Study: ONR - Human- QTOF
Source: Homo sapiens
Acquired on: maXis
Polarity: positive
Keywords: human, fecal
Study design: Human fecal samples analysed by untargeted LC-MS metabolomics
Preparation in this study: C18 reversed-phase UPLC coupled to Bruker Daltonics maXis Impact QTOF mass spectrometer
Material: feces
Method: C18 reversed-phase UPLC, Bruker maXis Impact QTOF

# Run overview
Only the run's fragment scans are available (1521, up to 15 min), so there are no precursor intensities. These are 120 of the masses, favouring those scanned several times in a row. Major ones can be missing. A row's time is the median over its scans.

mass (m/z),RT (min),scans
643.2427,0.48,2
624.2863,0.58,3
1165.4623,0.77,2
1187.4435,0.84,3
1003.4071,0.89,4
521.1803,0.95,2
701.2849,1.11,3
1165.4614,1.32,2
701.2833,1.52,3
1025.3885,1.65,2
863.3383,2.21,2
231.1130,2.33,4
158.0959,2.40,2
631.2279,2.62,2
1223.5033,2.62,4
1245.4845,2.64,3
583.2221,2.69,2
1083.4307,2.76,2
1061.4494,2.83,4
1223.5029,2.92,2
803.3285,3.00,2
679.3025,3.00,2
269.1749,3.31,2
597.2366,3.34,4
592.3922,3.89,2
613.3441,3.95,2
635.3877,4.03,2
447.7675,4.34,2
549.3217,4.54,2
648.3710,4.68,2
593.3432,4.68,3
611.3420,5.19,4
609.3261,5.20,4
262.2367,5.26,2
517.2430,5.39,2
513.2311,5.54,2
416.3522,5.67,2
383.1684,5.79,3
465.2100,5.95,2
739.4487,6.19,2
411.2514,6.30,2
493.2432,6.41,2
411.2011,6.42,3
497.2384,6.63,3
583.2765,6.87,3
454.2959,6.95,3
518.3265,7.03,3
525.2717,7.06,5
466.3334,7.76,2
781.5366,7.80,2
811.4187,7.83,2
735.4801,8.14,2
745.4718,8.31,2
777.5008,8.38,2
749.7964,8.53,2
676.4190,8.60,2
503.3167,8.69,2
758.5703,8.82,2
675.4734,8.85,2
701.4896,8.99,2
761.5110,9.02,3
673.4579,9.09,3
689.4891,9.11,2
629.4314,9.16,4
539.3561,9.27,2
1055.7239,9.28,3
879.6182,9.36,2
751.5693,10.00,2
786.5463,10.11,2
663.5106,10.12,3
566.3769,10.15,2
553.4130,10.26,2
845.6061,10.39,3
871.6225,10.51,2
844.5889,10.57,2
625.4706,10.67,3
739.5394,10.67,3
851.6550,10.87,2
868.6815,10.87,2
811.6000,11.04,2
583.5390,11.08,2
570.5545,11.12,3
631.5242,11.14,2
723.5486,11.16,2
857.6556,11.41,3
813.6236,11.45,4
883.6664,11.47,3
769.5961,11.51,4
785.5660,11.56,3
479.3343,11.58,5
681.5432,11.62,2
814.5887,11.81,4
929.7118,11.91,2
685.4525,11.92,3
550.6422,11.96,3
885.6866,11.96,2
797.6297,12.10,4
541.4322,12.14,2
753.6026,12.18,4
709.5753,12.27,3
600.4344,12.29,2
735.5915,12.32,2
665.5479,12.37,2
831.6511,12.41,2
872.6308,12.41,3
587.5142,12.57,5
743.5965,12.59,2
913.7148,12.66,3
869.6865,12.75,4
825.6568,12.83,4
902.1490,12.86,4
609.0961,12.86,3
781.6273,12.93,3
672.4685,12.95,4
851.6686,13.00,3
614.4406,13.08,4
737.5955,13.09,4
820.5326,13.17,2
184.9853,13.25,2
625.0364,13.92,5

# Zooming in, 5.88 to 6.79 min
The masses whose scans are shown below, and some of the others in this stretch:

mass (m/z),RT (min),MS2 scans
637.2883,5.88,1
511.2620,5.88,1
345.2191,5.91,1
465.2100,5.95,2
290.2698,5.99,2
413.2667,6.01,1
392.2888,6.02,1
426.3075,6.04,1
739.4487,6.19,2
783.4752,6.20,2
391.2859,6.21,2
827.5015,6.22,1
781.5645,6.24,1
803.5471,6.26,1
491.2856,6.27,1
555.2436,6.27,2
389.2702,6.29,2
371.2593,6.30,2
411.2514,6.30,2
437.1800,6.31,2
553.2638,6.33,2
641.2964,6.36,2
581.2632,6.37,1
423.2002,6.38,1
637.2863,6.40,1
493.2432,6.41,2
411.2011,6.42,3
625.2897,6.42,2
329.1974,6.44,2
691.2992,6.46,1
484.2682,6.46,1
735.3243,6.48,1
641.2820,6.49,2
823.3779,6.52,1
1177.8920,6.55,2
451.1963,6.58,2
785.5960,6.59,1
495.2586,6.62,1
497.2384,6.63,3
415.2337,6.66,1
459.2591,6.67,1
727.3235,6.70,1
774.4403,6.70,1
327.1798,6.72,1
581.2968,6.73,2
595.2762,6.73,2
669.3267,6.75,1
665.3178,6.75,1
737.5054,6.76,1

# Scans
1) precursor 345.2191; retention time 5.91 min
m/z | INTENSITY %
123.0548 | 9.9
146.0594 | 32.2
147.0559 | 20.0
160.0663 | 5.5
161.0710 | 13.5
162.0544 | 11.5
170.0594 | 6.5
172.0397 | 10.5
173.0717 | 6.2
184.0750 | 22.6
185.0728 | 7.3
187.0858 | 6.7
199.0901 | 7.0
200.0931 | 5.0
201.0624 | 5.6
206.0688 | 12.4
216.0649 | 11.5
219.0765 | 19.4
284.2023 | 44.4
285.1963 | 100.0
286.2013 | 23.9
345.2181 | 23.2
Likely formula C20H28N2O3 ([M+H]+, ion C20H29N2O3+).
Peak formulas, by exact mass:
- 345.2181 C20H29N2O3+ (precursor)
- 285.1963 C18H25N2O+ (loss of C2H4O2)
- 284.2023 C19H26NO+ (loss of CH3NO2)
- 219.0765 C11H11N2O3+
- 216.0649 C12H10NO3+
- 187.0858 C11H11N2O+
- 185.0728 C11H9N2O+
- 184.0750 C12H10NO+
- 173.0717 C10H9N2O+
- 172.0397 C10H6NO2+
- 170.0594 C11H8NO+
- 162.0544 C9H8NO2+
- 161.0710 C9H9N2O+
- 147.0559 C8H7N2O+
- 146.0594 C9H8NO+
- 123.0548 C6H7N2O+

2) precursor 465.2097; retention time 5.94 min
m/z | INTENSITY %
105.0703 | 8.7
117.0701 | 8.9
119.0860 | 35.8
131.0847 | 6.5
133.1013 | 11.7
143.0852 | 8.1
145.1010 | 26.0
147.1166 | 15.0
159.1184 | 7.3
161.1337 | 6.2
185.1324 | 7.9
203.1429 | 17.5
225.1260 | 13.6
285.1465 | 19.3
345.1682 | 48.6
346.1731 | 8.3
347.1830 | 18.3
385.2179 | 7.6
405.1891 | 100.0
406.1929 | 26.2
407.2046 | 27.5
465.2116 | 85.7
Likely formula C22H34O9 ([M+Na]+, ion C22H34NaO9+). This scan alone may not settle the call.
Peak formulas, by exact mass:
- 465.2116 C22H34NaO9+ (precursor)
- 405.1891 C20H30NaO7+ (loss of C2H4O2)
- 285.1465 C16H22NaO3+
- 161.1337 C12H17+
- 159.1184 C12H15+
- 147.1166 C11H15+
- 145.1010 C11H13+
- 143.0852 C11H11+
- 133.1013 C10H13+
- 119.0860 C9H11+
- 117.0701 C9H9+
- 105.0703 C8H9+

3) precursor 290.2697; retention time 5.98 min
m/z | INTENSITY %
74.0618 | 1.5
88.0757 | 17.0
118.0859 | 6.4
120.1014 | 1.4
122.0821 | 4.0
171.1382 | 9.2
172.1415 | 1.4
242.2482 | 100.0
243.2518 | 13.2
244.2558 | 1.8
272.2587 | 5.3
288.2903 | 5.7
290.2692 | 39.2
Likely formula C16H35NO3 ([M+H]+, ion C16H36NO3+). Likely class: Organonitrogen compounds.
Ranked candidates for C16H35NO3 [M+H]+:
- N,N-bis(2-hydroxyethyl)dodecan-1-amine oxide, CCCCCCCCCCCC[N+]([O-])(CCO)CCO, p=0.46
- other, p=0.54
Peak formulas, by exact mass:
- 290.2692 C16H36NO3+ (precursor)
- 272.2587 C16H34NO2+ (loss of H2O)
- 242.2482 C15H32NO+ (loss of CH4O2)
- 118.0859 C5H12NO2+
- 88.0757 C4H10NO+

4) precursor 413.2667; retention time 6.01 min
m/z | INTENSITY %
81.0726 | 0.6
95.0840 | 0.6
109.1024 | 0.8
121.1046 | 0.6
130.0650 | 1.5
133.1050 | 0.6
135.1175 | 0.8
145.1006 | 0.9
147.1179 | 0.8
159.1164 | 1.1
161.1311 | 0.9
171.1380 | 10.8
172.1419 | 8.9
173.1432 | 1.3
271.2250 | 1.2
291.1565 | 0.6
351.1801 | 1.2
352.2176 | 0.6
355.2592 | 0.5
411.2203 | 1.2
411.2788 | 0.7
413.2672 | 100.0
Composition C24H38NaO4+; not identified further. Another ion of the same compound would help confirm this.

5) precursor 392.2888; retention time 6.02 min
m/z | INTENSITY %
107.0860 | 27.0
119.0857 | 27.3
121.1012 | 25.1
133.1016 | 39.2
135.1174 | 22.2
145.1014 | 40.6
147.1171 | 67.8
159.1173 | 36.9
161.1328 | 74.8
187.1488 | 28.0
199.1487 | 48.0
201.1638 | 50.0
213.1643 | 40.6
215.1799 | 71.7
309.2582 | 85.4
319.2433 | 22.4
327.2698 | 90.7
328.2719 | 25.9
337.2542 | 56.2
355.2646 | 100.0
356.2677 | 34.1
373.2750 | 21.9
Formula: undetermined. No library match.

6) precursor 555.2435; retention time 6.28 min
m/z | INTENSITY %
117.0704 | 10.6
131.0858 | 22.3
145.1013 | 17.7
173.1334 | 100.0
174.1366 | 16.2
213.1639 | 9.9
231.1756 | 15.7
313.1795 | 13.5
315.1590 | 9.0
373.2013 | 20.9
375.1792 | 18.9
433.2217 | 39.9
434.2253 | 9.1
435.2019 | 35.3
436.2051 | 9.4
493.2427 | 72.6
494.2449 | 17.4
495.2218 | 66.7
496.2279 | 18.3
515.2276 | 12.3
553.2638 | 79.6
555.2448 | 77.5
Precursor loses C2H4O2 to 495.2218, C6H12O6 to 375.1792. Formula: undetermined. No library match.

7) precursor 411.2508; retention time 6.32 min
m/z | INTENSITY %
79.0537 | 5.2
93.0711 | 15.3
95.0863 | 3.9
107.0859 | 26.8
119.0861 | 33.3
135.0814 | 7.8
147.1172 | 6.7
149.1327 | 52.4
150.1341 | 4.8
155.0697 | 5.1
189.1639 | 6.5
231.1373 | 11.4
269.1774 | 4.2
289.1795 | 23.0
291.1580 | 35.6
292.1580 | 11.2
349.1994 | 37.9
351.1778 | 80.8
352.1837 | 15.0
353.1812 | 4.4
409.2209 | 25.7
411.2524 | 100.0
Composition C24H36NaO4+; not identified further. Likely class: Steroids and steroid derivatives. Another ion of the same compound would help confirm this.
Peak formulas, by exact mass:
- 411.2524 C24H36NaO4+ (precursor)
- 269.1774 C15H25O4+
- 189.1639 C14H21+
- 149.1327 C11H17+
- 147.1172 C11H15+
- 135.0814 C9H11O+
- 119.0861 C9H11+
- 107.0859 C8H11+
- 95.0863 C7H11+
- 93.0711 C7H9+

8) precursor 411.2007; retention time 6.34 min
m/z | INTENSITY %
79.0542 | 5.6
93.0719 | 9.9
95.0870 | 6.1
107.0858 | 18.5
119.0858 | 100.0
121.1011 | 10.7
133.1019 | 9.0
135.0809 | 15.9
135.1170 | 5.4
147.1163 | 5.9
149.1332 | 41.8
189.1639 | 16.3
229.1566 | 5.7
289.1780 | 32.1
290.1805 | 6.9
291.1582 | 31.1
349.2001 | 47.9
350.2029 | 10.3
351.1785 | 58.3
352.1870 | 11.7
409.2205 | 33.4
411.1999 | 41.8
Likely formula C19H32O8 ([M+Na]+, ion C19H32NaO8+). This scan alone may not settle the call.
Peak formulas, by exact mass:
- 411.1999 C19H32NaO8+ (precursor)
- 351.1785 C17H28NaO6+ (loss of C2H4O2)
- 349.2001 C18H30NaO5+ (loss of CH2O3)
- 189.1639 C14H21+
- 149.1332 C11H17+
- 135.1170 C10H15+
- 135.0809 C9H11O+
- 133.1019 C10H13+
- 121.1011 C9H13+
- 119.0858 C9H11+
- 107.0858 C8H11+
- 95.0870 C7H11+
- 79.0542 C6H7+

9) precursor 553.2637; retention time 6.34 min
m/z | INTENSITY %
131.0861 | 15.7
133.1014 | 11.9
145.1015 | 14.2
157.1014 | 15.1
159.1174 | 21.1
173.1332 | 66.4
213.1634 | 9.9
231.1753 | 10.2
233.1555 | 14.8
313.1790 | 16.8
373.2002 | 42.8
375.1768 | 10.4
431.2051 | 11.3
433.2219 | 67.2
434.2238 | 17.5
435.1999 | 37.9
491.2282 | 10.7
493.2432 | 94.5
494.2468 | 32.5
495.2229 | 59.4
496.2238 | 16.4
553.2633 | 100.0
Precursor loses C2H4O2 to 493.2432, C6H12O6 to 373.2002. Formula candidates: C26H42NaO11+ 0.12. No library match.

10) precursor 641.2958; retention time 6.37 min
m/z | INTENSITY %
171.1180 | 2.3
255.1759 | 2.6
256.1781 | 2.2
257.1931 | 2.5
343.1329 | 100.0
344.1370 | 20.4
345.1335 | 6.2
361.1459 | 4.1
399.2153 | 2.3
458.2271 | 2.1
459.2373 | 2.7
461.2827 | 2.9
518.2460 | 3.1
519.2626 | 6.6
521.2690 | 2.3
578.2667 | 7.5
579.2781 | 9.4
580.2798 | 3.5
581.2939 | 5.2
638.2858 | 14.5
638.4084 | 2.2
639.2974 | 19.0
Formula candidates: C28H50O14P+ 0.36. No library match.

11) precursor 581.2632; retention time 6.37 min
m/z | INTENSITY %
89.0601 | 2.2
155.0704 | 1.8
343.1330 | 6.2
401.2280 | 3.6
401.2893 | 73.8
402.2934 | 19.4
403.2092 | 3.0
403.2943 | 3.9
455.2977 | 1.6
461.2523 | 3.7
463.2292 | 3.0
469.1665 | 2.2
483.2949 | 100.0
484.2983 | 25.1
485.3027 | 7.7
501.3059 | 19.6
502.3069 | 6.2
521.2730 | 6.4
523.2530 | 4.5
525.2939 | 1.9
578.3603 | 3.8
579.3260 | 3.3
Best ion formula, uncertain: C24H46NaO12S+.
Peak formulas, by exact mass:
- 501.3059 C24H46NaO9+ (loss of SO3)
- 483.2949 C24H44NaO8+ (loss of H2O4S)
- 343.1330 C14H24NaO8+

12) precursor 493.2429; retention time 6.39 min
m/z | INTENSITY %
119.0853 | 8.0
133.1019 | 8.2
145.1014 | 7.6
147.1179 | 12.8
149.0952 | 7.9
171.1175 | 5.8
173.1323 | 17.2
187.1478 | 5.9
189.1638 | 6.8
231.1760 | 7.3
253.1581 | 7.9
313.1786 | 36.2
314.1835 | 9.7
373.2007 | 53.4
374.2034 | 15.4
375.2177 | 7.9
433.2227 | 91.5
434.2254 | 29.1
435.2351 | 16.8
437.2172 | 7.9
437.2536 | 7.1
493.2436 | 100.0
Precursor loses C2H4O2 to 433.2227, C6H12O6 to 313.1786. Formula candidates: C24H38NaO9+ 0.12. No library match.

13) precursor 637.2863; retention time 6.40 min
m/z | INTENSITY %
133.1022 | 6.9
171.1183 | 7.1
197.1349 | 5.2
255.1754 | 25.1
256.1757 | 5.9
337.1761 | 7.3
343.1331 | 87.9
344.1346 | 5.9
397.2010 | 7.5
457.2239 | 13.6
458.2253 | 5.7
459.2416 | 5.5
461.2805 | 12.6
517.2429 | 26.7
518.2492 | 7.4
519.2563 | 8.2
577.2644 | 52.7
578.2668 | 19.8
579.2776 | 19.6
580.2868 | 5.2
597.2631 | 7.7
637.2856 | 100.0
Best ion formula, uncertain: C30H46NaO13+.
Peak formulas, by exact mass:
- 637.2856 C30H46NaO13+ (precursor)
- 461.2805 C23H41O9+
- 457.2239 C24H34NaO7+
- 397.2010 C22H30NaO5+
- 337.1761 C20H26NaO3+
- 255.1754 C18H23O+
- 197.1349 C15H17+
- 171.1183 C13H15+
- 133.1022 C10H13+

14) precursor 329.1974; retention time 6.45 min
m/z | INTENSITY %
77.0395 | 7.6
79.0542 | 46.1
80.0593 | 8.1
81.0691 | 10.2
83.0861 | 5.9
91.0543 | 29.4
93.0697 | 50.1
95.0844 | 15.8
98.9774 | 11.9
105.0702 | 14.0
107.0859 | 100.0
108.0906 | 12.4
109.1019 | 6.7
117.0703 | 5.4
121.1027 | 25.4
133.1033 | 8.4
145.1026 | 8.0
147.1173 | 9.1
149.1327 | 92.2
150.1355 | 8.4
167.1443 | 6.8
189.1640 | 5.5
Likely formula C17H28O6 ([M+H]+, ion C17H29O6+). Likely class: Carboxylic acids and derivatives.
Peak formulas, by exact mass:
- 189.1640 C14H21+
- 167.1443 C11H19O+
- 149.1327 C11H17+
- 147.1173 C11H15+
- 145.1026 C11H13+
- 121.1027 C9H13+
- 117.0703 C9H9+
- 109.1019 C8H13+
- 107.0859 C8H11+
- 105.0702 C8H9+
- 95.0844 C7H11+
- 93.0697 C7H9+
- 91.0543 C7H7+
- 83.0861 C6H11+
- 81.0691 C6H9+
- 79.0542 C6H7+
- 77.0395 C6H5+

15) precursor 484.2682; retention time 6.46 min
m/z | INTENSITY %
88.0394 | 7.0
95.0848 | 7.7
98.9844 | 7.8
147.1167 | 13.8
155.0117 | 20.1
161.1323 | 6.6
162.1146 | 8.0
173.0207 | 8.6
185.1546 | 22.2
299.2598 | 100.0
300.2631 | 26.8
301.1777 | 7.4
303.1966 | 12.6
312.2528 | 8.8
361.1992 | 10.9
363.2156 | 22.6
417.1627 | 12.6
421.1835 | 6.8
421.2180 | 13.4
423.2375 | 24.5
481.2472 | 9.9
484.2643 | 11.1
Likely the lipid LPS 15:0 (C21H42NO9P, [M+H]+).
Peak formulas, by exact mass:
- 484.2643 C21H43NO9P+ (precursor)
- 361.1992 C14H34O8P+
- 312.2528 C18H34NO3+
- 303.1966 C19H27O3+
- 299.2598 C18H35O3+
- 185.1546 C11H21O2+
- 173.0207 C3H10O6P+
- 162.1146 C7H16NO3+
- 161.1323 C12H17+
- 147.1167 C11H15+
- 98.9844 H4O4P+
- 95.0848 C7H11+
- 88.0394 C3H6NO2+

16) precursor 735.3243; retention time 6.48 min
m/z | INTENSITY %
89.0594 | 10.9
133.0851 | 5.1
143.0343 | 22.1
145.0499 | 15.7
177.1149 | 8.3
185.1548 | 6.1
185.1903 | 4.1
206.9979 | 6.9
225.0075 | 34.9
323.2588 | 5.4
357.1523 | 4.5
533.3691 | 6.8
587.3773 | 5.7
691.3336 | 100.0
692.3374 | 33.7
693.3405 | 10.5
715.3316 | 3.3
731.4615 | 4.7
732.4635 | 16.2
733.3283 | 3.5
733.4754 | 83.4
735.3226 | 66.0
Precursor loses CO2 to 691.3336. Small ions: 89.0594 C4H9O2+. Formula: undetermined. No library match.

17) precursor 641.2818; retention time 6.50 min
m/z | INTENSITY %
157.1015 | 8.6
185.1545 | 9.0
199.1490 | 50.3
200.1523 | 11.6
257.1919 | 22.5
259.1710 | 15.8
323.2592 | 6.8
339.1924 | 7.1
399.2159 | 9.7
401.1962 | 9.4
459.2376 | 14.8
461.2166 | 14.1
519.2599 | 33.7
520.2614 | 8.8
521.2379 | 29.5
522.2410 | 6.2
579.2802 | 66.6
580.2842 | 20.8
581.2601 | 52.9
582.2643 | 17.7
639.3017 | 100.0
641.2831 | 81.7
Precursor loses C2H4O2 to 581.2601, C6H12O6 to 461.2166. Formula: undetermined. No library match.

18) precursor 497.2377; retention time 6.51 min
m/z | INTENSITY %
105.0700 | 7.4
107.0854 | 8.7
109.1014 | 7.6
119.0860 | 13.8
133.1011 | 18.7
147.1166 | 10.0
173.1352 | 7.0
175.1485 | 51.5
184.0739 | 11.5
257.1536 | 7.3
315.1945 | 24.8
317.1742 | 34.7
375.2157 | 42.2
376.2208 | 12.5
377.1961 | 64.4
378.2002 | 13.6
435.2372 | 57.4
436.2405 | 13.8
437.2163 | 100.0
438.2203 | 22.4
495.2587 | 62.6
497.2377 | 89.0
Best ion formula, uncertain: C23H38NaO10+.
Peak formulas, by exact mass:
- 497.2377 C23H38NaO10+ (precursor)
- 435.2372 C22H36NaO7+ (loss of CH2O3)
- 317.1742 C17H26NaO4+
- 175.1485 C13H19+
- 147.1166 C11H15+
- 133.1011 C10H13+
- 119.0860 C9H11+
- 109.1014 C8H13+
- 107.0854 C8H11+
- 105.0700 C8H9+

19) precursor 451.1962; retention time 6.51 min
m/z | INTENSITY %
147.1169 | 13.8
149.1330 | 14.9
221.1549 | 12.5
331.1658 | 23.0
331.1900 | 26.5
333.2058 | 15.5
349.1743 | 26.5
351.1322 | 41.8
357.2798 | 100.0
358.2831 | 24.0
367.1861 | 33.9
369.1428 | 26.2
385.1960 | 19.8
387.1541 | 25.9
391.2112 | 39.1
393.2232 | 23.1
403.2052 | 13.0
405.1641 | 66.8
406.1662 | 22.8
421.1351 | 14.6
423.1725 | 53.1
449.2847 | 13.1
Formula: undetermined. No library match.

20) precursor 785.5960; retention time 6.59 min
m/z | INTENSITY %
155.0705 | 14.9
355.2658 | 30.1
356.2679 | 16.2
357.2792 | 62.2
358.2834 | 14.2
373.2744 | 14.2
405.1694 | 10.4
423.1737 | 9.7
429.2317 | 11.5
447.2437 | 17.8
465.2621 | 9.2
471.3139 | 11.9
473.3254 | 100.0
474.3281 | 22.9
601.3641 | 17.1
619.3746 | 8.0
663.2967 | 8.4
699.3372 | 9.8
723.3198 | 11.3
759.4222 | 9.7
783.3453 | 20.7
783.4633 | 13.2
Best ion formula, uncertain: C48H81O8+.
Peak formulas, by exact mass:
- 473.3254 C29H45O5+
- 471.3139 C29H43O5+
- 429.2317 C25H33O6+
- 373.2744 C24H37O3+
- 357.2792 C24H37O2+
- 355.2658 C24H35O2+
- 155.0705 C8H11O3+

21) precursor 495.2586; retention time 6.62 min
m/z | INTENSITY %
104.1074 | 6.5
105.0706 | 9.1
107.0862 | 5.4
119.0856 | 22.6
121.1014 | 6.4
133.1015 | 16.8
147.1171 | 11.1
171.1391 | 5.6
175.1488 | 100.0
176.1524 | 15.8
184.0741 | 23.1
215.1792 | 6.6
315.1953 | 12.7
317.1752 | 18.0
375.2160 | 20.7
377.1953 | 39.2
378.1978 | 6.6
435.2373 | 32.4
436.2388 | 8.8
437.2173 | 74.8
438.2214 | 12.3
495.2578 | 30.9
Likely formula C24H40O9 ([M+Na]+, ion C24H40NaO9+).
Peak formulas, by exact mass:
- 495.2578 C24H40NaO9+ (precursor)
- 317.1752 C17H26NaO4+
- 315.1953 C18H28NaO3+
- 175.1488 C13H19+
- 171.1391 C10H19O2+
- 147.1171 C11H15+
- 133.1015 C10H13+
- 121.1014 C9H13+
- 119.0856 C9H11+
- 107.0862 C8H11+
- 105.0706 C8H9+

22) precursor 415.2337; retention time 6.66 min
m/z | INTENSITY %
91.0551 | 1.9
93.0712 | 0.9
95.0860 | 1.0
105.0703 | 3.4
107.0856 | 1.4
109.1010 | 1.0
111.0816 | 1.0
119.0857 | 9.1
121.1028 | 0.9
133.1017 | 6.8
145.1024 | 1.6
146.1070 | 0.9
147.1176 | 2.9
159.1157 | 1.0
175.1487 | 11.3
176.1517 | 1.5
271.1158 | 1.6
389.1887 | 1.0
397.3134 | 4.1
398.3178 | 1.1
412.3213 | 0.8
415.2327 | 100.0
Likely formula C21H34O8 ([M+H]+, ion C21H35O8+).
Ranked candidates for C21H34O8 [M+H]+:
- CC(=O)OC(C)C=CC1=C(C)CC(OC2OC(CO)C(O)C(O)C2O)CC1(C)C (in silico), p=0.11
- other, p=0.89
Peak formulas, by exact mass:
- 415.2327 C21H35O8+ (precursor)
- 271.1158 C13H19O6+
- 175.1487 C13H19+
- 159.1157 C12H15+
- 147.1176 C11H15+
- 145.1024 C11H13+
- 133.1017 C10H13+
- 121.1028 C9H13+
- 119.0857 C9H11+
- 111.0816 C7H11O+
- 109.1010 C8H13+
- 107.0856 C8H11+
- 105.0703 C8H9+
- 95.0860 C7H11+
- 93.0712 C7H9+
- 91.0551 C7H7+

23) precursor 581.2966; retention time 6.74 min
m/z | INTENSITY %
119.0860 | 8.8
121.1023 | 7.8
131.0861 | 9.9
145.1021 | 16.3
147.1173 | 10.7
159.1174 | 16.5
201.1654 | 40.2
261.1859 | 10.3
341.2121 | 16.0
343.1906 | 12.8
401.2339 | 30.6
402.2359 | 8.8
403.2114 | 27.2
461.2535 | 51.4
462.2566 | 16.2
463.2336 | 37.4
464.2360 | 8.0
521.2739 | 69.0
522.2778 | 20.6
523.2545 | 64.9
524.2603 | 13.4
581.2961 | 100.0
Precursor loses C2H4O2 to 521.2739, C6H12O6 to 401.2339. Small ions: 121.1023 C9H13+. Formula candidates: C30H45O11+ 0.23. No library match.

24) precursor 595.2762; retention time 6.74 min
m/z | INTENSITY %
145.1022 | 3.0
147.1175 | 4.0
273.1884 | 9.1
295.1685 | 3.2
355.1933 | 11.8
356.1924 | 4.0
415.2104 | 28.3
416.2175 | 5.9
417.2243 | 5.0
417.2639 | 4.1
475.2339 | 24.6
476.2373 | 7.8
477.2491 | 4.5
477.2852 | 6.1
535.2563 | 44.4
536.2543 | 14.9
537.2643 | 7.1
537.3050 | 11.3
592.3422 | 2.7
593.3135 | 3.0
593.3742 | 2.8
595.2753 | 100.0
Precursor loses C2H4O2 to 535.2563, C6H12O6 to 415.2104. Small ions: 147.1175 C11H15+. Formula candidates: C28H44NaO12+ 0.10. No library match.

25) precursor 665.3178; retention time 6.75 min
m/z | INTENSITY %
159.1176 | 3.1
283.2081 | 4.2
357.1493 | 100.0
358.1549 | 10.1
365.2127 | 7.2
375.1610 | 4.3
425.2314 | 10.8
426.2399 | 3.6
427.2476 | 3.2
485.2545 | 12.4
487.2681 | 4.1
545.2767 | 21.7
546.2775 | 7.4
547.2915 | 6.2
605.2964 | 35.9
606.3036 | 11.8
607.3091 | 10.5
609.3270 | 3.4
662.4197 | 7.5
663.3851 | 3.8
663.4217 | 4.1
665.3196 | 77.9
Best ion formula, uncertain: C32H50NaO13+.
Peak formulas, by exact mass:
- 665.3196 C32H50NaO13+ (precursor)
- 485.2545 C26H38NaO7+
- 425.2314 C24H34NaO5+
- 283.2081 C20H27O+

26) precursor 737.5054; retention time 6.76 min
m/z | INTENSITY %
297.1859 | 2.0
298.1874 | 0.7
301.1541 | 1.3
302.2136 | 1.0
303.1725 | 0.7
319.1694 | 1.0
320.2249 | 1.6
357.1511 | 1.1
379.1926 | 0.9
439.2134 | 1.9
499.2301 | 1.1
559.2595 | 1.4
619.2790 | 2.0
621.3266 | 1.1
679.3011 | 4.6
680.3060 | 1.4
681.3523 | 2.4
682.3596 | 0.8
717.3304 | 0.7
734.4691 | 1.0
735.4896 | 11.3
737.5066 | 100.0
Formula: undetermined. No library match.

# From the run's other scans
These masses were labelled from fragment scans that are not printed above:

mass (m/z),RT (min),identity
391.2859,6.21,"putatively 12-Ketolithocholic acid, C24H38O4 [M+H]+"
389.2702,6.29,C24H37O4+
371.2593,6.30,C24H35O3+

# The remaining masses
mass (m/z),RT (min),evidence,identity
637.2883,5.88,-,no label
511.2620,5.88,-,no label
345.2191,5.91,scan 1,probably C20H28N2O3 [M+H]+
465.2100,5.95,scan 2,probably C22H34O9 [M+Na]+
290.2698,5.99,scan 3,probably C16H35NO3 [M+H]+
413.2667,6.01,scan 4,probably C24H38NaO4+
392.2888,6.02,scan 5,no label
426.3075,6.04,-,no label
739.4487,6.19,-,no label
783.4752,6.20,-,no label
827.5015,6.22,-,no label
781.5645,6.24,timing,probably [2M+H]+ of the molecule that gives 391.2859 (putatively 12-Ketolithocholic acid)
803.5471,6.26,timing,probably [2M+Na]+ of the molecule that gives 391.2859 (putatively 12-Ketolithocholic acid)
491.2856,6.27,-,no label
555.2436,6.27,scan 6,no label
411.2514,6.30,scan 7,probably C24H36NaO4+
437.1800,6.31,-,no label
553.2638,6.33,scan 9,no label
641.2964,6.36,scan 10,no label
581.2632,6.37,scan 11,tentatively C24H46NaO12S+
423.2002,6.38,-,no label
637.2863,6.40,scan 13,tentatively C30H46NaO13+
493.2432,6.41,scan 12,no label
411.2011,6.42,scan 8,probably C19H32O8 [M+Na]+
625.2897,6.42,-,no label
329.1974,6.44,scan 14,probably C17H28O6 [M+H]+
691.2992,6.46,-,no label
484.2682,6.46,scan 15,"likely LPS 15:0, C21H42NO9P [M+H]+"
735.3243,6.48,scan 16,no label
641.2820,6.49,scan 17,no label
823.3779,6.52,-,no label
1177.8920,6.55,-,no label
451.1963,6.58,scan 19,no label
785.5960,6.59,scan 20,tentatively C48H81O8+
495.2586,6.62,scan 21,probably C24H40O9 [M+Na]+
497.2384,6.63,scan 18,tentatively C23H38NaO10+
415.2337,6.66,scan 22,probably C21H34O8 [M+H]+
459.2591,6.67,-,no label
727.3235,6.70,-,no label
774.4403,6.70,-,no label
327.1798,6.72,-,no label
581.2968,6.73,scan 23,no label
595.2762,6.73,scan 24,no label
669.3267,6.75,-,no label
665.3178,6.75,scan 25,tentatively C32H50NaO13+
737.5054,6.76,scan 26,no label

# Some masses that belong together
- At 6.21 min, 3 masses probably come from one molecule, putatively 12-Ketolithocholic acid (C24H38O4): 391.2859 [M+H]+, 781.5645 [2M+H]+ and 803.5471 [2M+Na]+.